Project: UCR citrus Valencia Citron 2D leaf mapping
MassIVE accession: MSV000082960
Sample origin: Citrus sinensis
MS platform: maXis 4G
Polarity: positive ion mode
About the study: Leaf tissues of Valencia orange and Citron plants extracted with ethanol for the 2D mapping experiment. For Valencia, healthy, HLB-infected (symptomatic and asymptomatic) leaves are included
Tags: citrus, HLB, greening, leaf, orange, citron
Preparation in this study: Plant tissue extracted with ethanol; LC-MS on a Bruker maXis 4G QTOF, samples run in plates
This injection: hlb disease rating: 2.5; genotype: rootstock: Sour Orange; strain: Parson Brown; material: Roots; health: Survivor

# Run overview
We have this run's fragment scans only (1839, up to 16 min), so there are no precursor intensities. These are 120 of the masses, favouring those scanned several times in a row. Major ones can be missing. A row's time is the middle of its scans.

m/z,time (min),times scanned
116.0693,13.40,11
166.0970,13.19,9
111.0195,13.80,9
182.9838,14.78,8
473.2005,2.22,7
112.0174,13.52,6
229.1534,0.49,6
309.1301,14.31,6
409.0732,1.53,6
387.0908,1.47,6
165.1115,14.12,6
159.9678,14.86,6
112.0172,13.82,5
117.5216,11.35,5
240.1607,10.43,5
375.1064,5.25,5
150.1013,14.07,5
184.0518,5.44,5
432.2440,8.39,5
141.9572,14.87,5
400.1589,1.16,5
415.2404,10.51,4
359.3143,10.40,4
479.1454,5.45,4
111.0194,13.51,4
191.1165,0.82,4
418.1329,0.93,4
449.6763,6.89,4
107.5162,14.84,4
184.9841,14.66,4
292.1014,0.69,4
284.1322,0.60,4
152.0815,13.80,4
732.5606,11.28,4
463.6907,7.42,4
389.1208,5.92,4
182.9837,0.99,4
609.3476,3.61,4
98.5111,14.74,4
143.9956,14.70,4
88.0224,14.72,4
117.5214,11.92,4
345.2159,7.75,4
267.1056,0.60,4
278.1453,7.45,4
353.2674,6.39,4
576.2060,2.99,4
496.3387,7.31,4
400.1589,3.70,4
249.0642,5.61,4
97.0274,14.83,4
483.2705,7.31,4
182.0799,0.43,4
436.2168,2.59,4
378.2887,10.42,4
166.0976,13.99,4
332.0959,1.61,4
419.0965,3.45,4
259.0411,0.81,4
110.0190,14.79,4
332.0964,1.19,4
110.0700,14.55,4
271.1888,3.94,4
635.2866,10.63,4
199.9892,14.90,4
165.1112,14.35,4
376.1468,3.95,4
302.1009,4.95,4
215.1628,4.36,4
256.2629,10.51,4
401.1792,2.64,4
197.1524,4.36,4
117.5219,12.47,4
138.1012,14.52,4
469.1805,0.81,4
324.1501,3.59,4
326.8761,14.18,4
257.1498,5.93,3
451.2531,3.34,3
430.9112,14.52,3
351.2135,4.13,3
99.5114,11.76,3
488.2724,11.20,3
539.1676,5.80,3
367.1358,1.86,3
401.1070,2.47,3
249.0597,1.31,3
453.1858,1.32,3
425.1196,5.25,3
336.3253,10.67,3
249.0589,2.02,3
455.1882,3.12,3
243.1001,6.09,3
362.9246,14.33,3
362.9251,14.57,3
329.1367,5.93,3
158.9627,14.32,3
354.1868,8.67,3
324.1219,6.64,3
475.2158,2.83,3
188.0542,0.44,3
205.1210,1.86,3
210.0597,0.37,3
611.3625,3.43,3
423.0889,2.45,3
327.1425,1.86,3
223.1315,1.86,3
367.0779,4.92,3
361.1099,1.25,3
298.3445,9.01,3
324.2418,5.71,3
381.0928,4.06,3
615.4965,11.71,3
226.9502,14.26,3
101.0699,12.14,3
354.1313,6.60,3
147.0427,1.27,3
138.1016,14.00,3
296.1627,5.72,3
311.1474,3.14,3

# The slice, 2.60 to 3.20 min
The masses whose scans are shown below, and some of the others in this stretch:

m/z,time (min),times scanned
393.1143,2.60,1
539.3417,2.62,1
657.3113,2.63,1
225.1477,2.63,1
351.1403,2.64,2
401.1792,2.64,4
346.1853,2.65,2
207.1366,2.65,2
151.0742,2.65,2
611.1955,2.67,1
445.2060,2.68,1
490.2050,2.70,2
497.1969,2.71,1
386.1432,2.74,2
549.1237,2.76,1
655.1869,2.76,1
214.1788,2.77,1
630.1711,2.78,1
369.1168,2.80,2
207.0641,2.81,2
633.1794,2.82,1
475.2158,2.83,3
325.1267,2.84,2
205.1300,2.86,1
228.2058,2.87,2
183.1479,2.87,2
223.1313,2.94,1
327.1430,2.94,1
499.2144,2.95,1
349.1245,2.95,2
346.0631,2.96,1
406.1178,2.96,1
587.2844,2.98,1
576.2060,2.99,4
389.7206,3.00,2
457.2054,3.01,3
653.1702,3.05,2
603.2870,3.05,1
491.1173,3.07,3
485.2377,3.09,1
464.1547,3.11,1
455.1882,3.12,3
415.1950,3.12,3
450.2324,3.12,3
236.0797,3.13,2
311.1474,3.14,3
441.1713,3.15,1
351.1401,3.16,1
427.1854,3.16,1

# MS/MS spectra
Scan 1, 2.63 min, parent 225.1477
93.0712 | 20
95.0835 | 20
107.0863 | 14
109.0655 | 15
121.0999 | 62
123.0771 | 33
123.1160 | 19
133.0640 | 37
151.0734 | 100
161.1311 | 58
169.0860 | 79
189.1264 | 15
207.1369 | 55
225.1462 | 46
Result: Composition C13H21O3+; not identified further. Confidence 1.00.
Peak formulas, by exact mass: m/z 95.0835 C7H11+; m/z 121.0999 C9H13+; m/z 123.1160 C9H15+; m/z 151.0734 C9H11O2+ (loss of C4H10O); m/z 161.1311 C12H17+ (loss of CH2O2 + H2O); m/z 169.0860 C9H13O3+ (loss of C4H8); m/z 189.1264 C13H17O+ (loss of 2 H2O); m/z 207.1369 C13H19O2+ (loss of H2O); m/z 225.1462 C13H21O3+ precursor

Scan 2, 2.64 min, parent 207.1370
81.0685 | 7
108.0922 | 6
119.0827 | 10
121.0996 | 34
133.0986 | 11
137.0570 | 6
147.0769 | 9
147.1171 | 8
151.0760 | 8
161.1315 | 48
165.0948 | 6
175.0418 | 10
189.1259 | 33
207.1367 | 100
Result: Composition C13H19O2+; not identified further. Confidence 1.00.
Peak formulas, by exact mass: m/z 81.0685 C6H9+; m/z 121.0996 C9H13+ (loss of C4H6O2); m/z 133.0986 C10H13+ (loss of C3H6O2); m/z 147.1171 C11H15+ (loss of C2H4O2); m/z 161.1315 C12H17+ (loss of CH2O2); m/z 189.1259 C13H17O+ (loss of H2O); m/z 207.1367 C13H19O2+ precursor

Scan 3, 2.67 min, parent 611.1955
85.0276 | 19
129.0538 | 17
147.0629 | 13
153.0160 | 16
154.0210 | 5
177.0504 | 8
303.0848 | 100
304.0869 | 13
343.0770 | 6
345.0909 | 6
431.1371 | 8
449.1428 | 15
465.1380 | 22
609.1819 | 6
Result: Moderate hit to Hesperidin, c1(C2CC(=O)c3c(O)cc(OC4OC(COC5OC(C)C(O)C(O)C5O)C(O)C(O)C4O)cc3O2)ccc(OC)c(O)c1; C28H34O15 as [M+H]+. The formula is firmer than the structure. The spectrum does not separate it from 7-[(2-O-alpha-L-Rhamnopyranosyl-beta-D-glucopyranosyl)oxy]-4',5-dihydroxy-3'-methoxyflavanone (COc1cc(C2CC(=O)c3c(O)cc(OC4OC(CO)C(O)C(O)C4OC4OC(C)C(O)C(O)C4O)cc3O2)ccc1O).
Peak formulas, by exact mass: m/z 85.0276 C4H5O2+; m/z 129.0538 C6H9O3+; m/z 147.0629 C6H11O4+; m/z 153.0160 C7H5O4+; m/z 303.0848 C16H15O6+; m/z 431.1371 C15H27O14+; m/z 449.1428 C22H25O10+; m/z 465.1380 C22H25O11+

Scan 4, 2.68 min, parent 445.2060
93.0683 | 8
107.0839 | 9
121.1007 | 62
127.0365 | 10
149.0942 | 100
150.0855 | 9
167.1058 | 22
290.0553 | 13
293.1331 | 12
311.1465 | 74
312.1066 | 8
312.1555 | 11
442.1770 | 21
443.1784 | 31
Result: Ion formula probably C21H33O10+. Confidence 0.62.
Peak formulas, by exact mass: m/z 93.0683 C7H9+; m/z 107.0839 C8H11+; m/z 121.1007 C9H13+; m/z 127.0365 C6H7O3+; m/z 149.0942 C10H13O+; m/z 167.1058 C10H15O2+; m/z 293.1331 C16H21O5+; m/z 311.1465 C16H23O6+

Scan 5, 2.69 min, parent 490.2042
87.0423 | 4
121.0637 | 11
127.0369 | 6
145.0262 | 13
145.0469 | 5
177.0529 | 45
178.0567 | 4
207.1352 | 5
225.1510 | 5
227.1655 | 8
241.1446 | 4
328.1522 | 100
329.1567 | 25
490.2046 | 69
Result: Likely formula C25H31NO9 ([M+H]+, ion C25H32NO9+). Confidence 0.95.
Peak formulas, by exact mass: m/z 121.0637 C8H9O+; m/z 127.0369 C6H7O3+; m/z 145.0262 C9H5O2+; m/z 145.0469 C6H9O4+; m/z 177.0529 C10H9O3+; m/z 207.1352 C13H19O2+; m/z 328.1522 C19H22NO4+; m/z 490.2046 C25H32NO9+ precursor

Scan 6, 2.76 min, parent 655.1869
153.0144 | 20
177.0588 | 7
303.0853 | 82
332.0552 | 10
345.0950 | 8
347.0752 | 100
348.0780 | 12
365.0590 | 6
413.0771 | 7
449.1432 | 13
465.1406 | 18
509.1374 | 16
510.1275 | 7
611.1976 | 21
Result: Composition C29H35O17+; not identified further. Confidence 1.00.
Peak formulas, by exact mass: m/z 303.0853 C16H15O6+; m/z 345.0950 C18H17O7+; m/z 347.0752 C17H15O8+; m/z 413.0771 C10H21O17+; m/z 509.1374 C27H25O10+; m/z 611.1976 C28H35O15+ (loss of CO2)

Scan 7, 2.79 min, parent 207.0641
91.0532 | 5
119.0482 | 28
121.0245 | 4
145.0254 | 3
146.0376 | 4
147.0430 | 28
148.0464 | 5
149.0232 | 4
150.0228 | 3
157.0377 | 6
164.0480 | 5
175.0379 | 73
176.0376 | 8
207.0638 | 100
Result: Composition C11H11O4+; not identified further. May be an in-source fragment. Confidence 1.00.
Peak formulas, by exact mass: m/z 91.0532 C7H7+; m/z 119.0482 C8H7O+ (loss of C3H4O3); m/z 147.0430 C9H7O2+ (loss of C2H4O2); m/z 149.0232 C8H5O3+ (loss of C3H6O); m/z 175.0379 C10H7O3+ (loss of CH4O); m/z 207.0638 C11H11O4+ precursor

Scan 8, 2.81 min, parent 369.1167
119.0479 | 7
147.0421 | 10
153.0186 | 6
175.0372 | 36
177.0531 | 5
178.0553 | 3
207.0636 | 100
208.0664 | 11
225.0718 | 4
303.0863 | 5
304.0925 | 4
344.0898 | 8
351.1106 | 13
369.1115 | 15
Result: Composition C17H21O9+; not identified further. Confidence 1.00.
Peak formulas, by exact mass: m/z 119.0479 C8H7O+; m/z 147.0421 C9H7O2+; m/z 175.0372 C10H7O3+; m/z 177.0531 C10H9O3+; m/z 207.0636 C11H11O4+; m/z 303.0863 C16H15O6+; m/z 369.1115 C17H21O9+ precursor

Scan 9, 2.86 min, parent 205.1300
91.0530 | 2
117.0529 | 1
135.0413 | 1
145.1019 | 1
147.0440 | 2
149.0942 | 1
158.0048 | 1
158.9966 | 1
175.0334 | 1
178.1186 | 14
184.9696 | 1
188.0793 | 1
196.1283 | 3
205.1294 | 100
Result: Ion formula probably C10H18N2NaO+. This scan alone may not settle the call. Confidence 0.82.
Peak formulas, by exact mass: m/z 91.0530 C7H7+; m/z 149.0942 C10H13O+; m/z 178.1186 C9H17NNaO+ (loss of HCN); m/z 205.1294 C10H18N2NaO+ precursor

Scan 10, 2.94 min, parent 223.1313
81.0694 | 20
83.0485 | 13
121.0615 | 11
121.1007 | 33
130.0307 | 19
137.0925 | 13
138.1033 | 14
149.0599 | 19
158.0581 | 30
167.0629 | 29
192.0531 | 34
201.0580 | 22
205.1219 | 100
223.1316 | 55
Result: Composition C13H19O3+; not identified further. Confidence 0.95.
Peak formulas, by exact mass: m/z 81.0694 C6H9+; m/z 83.0485 C5H7O+; m/z 121.1007 C9H13+; m/z 149.0599 C9H9O2+ (loss of C4H10O); m/z 205.1219 C13H17O2+ (loss of H2O); m/z 223.1316 C13H19O3+ precursor

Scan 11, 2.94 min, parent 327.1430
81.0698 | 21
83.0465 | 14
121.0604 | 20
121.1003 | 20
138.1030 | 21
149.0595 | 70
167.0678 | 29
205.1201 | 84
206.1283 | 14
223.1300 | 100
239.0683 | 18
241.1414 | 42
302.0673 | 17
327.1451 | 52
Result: Ranked ion formulas (unconfirmed): C17H19N4O3+, score 0.27. Neutral losses: C3H2O3 to 241.1414. Fragments with one fitting formula: 121.1003 C9H13+, 81.0698 C6H9+.

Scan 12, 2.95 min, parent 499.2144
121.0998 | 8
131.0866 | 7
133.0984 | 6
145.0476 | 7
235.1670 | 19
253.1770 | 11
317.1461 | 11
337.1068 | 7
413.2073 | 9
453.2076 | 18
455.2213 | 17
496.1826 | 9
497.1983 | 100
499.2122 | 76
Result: Neutral losses: CO2 to 455.2213, CH2O2 to 453.2076.

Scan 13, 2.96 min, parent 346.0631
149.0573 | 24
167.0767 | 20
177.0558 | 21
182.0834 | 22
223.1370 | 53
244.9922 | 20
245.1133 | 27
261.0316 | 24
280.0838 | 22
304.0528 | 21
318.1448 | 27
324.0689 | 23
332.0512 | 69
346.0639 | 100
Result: Neutral losses: C2H2O to 304.0528.

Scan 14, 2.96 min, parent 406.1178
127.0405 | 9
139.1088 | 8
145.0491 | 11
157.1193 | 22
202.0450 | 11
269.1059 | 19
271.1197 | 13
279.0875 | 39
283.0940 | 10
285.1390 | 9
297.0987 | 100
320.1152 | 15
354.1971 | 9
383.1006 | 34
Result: Neutral losses: C3H2O3 to 320.1152.

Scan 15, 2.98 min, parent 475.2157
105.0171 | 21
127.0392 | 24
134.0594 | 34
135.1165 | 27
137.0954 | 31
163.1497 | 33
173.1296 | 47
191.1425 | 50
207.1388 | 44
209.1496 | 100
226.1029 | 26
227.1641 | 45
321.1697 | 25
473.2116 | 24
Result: Ion formula probably C22H35O11+.

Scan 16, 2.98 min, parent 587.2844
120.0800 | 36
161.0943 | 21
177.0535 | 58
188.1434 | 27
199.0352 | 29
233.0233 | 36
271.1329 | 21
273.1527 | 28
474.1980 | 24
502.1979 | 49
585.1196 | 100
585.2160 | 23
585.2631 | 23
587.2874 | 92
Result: Likely formula C33H38N4O6 ([M+H]+, ion C33H39N4O6+). This scan alone may not settle the call. Confidence 0.72.
Peak formulas, by exact mass: m/z 120.0800 C8H10N+; m/z 161.0943 C11H13O+; m/z 177.0535 C10H9O3+; m/z 188.1434 C13H18N+; m/z 273.1527 C11H21N4O4+; m/z 587.2874 C33H39N4O6+ precursor

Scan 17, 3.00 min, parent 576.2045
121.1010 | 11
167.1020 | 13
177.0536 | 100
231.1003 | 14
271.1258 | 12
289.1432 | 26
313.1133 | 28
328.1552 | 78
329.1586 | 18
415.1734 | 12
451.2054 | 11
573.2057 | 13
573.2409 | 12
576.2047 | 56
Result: Likely formula C28H33NO12 ([M+H]+, ion C28H34NO12+). This scan alone may not settle the call. Confidence 0.81.
Peak formulas, by exact mass: m/z 121.1010 C9H13+; m/z 177.0536 C10H9O3+; m/z 231.1003 C14H15O3+; m/z 328.1552 C12H26NO9+; m/z 415.1734 C23H27O7+; m/z 451.2054 C27H31O6+; m/z 576.2047 C28H34NO12+ precursor

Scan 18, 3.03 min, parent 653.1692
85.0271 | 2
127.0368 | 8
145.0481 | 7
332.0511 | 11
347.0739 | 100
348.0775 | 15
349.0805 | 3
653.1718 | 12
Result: Composition C29H33O17+; not identified further. Confidence 1.00.
Peak formulas, by exact mass: m/z 127.0368 C6H7O3+; m/z 145.0481 C6H9O4+; m/z 347.0739 C17H15O8+; m/z 653.1718 C29H33O17+ precursor

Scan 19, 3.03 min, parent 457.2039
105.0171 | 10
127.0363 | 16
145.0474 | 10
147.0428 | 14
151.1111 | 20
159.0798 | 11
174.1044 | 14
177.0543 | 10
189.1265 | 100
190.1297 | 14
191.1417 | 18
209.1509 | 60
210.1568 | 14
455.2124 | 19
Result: Likely formula C22H32O10 ([M+H]+, ion C22H33O10+). Confidence 0.90.
Chance of each structure for C22H32O10 [M+H]+: CC1=CC(=O)CC(C)(C)C1C=CC(C)OC1OC(COC(=O)CC(=O)O)C(O)C(O)C1O (in silico) 0.19; other 0.81
Peak formulas, by exact mass: m/z 105.0171 C3H5O4+; m/z 145.0474 C6H9O4+; m/z 147.0428 C9H7O2+; m/z 151.1111 C10H15O+; m/z 159.0798 C11H11O+; m/z 177.0543 C10H9O3+; m/z 189.1265 C13H17O+; m/z 191.1417 C13H19O+; m/z 209.1509 C13H21O2+

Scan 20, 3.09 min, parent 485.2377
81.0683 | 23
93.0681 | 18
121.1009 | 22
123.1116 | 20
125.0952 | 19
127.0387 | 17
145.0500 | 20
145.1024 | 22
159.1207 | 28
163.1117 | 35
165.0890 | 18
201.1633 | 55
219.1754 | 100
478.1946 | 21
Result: Ion formula probably C24H37O10+.

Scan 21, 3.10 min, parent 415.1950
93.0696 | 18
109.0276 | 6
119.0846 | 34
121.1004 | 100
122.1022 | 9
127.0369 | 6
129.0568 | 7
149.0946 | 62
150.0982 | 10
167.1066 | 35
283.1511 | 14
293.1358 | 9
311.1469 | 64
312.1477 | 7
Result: Composition C20H31O9+; not identified further. Confidence 0.99.
Peak formulas, by exact mass: m/z 93.0696 C7H9+; m/z 109.0276 C6H5O2+; m/z 119.0846 C9H11+; m/z 121.1004 C9H13+; m/z 127.0369 C6H7O3+; m/z 149.0946 C10H13O+; m/z 167.1066 C10H15O2+; m/z 283.1511 C15H23O5+; m/z 293.1358 C16H21O5+; m/z 311.1469 C16H23O6+

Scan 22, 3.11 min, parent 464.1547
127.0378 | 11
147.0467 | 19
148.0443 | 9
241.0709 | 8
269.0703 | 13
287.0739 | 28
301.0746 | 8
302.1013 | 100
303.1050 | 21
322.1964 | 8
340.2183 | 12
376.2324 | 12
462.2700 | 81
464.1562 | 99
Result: Neutral losses: C6H10O5 to 302.1013.

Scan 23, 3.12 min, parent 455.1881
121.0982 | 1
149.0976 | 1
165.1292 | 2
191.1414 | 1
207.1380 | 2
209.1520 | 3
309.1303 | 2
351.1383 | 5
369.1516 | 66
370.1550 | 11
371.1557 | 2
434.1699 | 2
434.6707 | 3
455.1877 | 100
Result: Ion formula probably C20H32NaO10+. Confidence 0.69.

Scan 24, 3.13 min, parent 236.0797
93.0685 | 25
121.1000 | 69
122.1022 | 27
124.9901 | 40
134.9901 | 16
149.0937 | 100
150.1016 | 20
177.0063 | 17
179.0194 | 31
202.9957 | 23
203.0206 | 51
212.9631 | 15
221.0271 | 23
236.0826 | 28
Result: Neutral losses: C3H9N to 177.0063.

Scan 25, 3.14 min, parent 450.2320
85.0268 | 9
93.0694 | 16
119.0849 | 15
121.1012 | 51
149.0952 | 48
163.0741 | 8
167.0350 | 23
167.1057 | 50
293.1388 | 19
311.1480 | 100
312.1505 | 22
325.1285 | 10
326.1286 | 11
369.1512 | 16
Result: Composition C20H36NO10+; not identified further. Confidence 0.98.
Peak formulas, by exact mass: m/z 85.0268 C4H5O2+; m/z 93.0694 C7H9+; m/z 119.0849 C9H11+; m/z 121.1012 C9H13+; m/z 149.0952 C10H13O+; m/z 163.0741 C10H11O2+; m/z 167.1057 C10H15O2+; m/z 369.1512 C18H25O8+

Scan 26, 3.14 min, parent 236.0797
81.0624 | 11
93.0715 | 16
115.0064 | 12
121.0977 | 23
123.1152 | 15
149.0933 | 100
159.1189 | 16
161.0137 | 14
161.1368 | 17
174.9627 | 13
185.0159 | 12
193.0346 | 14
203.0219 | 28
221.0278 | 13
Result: No annotation.

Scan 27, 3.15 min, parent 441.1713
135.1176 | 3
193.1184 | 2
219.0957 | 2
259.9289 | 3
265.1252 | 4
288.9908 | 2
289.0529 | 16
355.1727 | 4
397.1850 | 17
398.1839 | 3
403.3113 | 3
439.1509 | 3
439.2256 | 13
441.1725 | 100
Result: Ion formula probably C19H30NaO10+.

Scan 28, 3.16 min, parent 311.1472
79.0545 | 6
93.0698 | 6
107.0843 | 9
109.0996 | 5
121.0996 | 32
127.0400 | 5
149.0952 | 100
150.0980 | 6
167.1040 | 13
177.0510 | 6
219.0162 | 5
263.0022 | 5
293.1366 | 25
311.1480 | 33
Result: Likely formula C16H22O6 ([M+H]+, ion C16H23O6+). Confidence 0.84.
Peak formulas, by exact mass: m/z 79.0545 C6H7+; m/z 93.0698 C7H9+; m/z 107.0843 C8H11+; m/z 109.0996 C8H13+; m/z 121.0996 C9H13+; m/z 149.0952 C10H13O+; m/z 167.1040 C10H15O2+; m/z 293.1366 C16H21O5+ (loss of H2O); m/z 311.1480 C16H23O6+ precursor

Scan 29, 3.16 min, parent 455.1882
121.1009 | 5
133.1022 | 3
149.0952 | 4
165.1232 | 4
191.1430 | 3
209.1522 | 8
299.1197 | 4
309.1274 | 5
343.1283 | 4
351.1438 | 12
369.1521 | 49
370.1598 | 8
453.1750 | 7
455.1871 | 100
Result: Likely formula C20H32O10 ([M+Na]+, ion C20H32NaO10+). This scan alone may not settle the call. Confidence 0.75.
Peak formulas, by exact mass: m/z 121.1009 C9H13+; m/z 149.0952 C10H13O+; m/z 165.1232 C9H18NaO+; m/z 191.1430 C13H19O+; m/z 209.1522 C13H21O2+; m/z 309.1274 C14H22NaO6+; m/z 351.1438 C18H23O7+; m/z 455.1871 C20H32NaO10+ precursor

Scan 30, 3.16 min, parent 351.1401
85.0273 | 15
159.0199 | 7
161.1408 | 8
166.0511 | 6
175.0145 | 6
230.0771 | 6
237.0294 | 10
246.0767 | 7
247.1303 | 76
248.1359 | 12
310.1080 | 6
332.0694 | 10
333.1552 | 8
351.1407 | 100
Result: Ion formula probably C16H24NaO7+. Another ion of the same compound would help confirm this. Confidence 0.62.
Peak formulas, by exact mass: m/z 85.0273 C4H5O2+; m/z 351.1407 C16H24NaO7+ precursor

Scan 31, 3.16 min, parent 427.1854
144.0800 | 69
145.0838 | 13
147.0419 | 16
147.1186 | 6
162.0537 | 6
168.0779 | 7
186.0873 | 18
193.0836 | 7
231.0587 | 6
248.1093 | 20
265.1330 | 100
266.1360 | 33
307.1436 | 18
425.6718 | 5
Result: Likely formula C23H26N2O6 ([M+H]+, ion C23H27N2O6+). Confidence 0.91.
Chance of each structure for C23H26N2O6 [M+H]+: O=C(NCCc1cn(C2OC(CO)C(O)C(O)C2O)c2ccccc12)c1ccccc1 (in silico) 0.23; other 0.77
Peak formulas, by exact mass: m/z 144.0800 C10H10N+; m/z 147.0419 C9H7O2+; m/z 162.0537 C9H8NO2+; m/z 168.0779 C12H10N+; m/z 193.0836 C11H13O3+; m/z 231.0587 C8H11N2O6+; m/z 248.1093 C10H18NO6+; m/z 265.1330 C17H17N2O+; m/z 307.1436 C19H19N2O2+

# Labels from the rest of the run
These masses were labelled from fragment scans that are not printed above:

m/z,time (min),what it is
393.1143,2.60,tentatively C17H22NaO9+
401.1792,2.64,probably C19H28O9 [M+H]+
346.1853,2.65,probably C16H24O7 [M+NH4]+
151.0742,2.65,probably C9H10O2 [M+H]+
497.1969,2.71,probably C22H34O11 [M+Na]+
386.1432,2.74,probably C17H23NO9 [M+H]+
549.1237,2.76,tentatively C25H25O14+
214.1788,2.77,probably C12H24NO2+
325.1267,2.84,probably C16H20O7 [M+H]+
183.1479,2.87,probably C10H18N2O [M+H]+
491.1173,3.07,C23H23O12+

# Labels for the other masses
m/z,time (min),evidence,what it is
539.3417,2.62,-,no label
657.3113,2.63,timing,probably [2M+H]+ of the molecule that gives 346.1853 (C16H24O7)
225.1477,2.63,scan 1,C13H21O3+
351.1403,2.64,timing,probably [M+Na]+ of the molecule that gives 346.1853 (C16H24O7)
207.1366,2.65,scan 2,C13H19O2+
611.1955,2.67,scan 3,"tentatively Hesperidin or an isomer, C28H34O15 [M+H]+"
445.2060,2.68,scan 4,tentatively C21H33O10+
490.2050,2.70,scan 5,probably C25H31NO9 [M+H]+
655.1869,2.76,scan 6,C29H35O17+
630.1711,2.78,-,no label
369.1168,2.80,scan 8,C17H21O9+
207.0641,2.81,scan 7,C11H11O4+
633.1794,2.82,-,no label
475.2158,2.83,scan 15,tentatively C22H35O11+
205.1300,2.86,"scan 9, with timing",probably [M+Na]+ of the molecule that gives 183.1479 (C10H18N2O)
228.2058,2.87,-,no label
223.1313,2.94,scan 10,C13H19O3+
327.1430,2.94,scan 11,no label
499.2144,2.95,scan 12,no label
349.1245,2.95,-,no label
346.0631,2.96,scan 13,no label
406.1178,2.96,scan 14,no label
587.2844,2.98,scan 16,probably C33H38N4O6 [M+H]+
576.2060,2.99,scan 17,probably C28H33NO12 [M+H]+
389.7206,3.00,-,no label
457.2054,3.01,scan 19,probably C22H32O10 [M+H]+
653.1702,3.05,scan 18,C29H33O17+
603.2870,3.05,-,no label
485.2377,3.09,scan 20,tentatively C24H37O10+
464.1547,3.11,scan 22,no label
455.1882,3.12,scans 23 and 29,probably C20H32O10 [M+Na]+
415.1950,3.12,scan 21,C20H31O9+
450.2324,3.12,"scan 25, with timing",probably [M+NH4]+ of the molecule that gives 455.1882 (C20H32O10)
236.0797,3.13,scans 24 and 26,no label
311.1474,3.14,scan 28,probably C16H22O6 [M+H]+
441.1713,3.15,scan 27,tentatively C19H30NaO10+
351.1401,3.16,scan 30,tentatively C16H24NaO7+
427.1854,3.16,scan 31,probably C23H26N2O6 [M+H]+

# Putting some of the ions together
- At 2.65 min, 3 masses probably come from one molecule, C16H24O7: 346.1853 [M+NH4]+, 351.1403 [M+Na]+ and 657.3113 [2M+H]+.
- At 2.87 min, 2 masses probably come from one molecule, C10H18N2O: 183.1479 [M+H]+ and 205.1300 [M+Na]+.
- At 3.12 min, 2 masses probably come from one molecule, C20H32O10: 455.1882 [M+Na]+ and 450.2324 [M+NH4]+.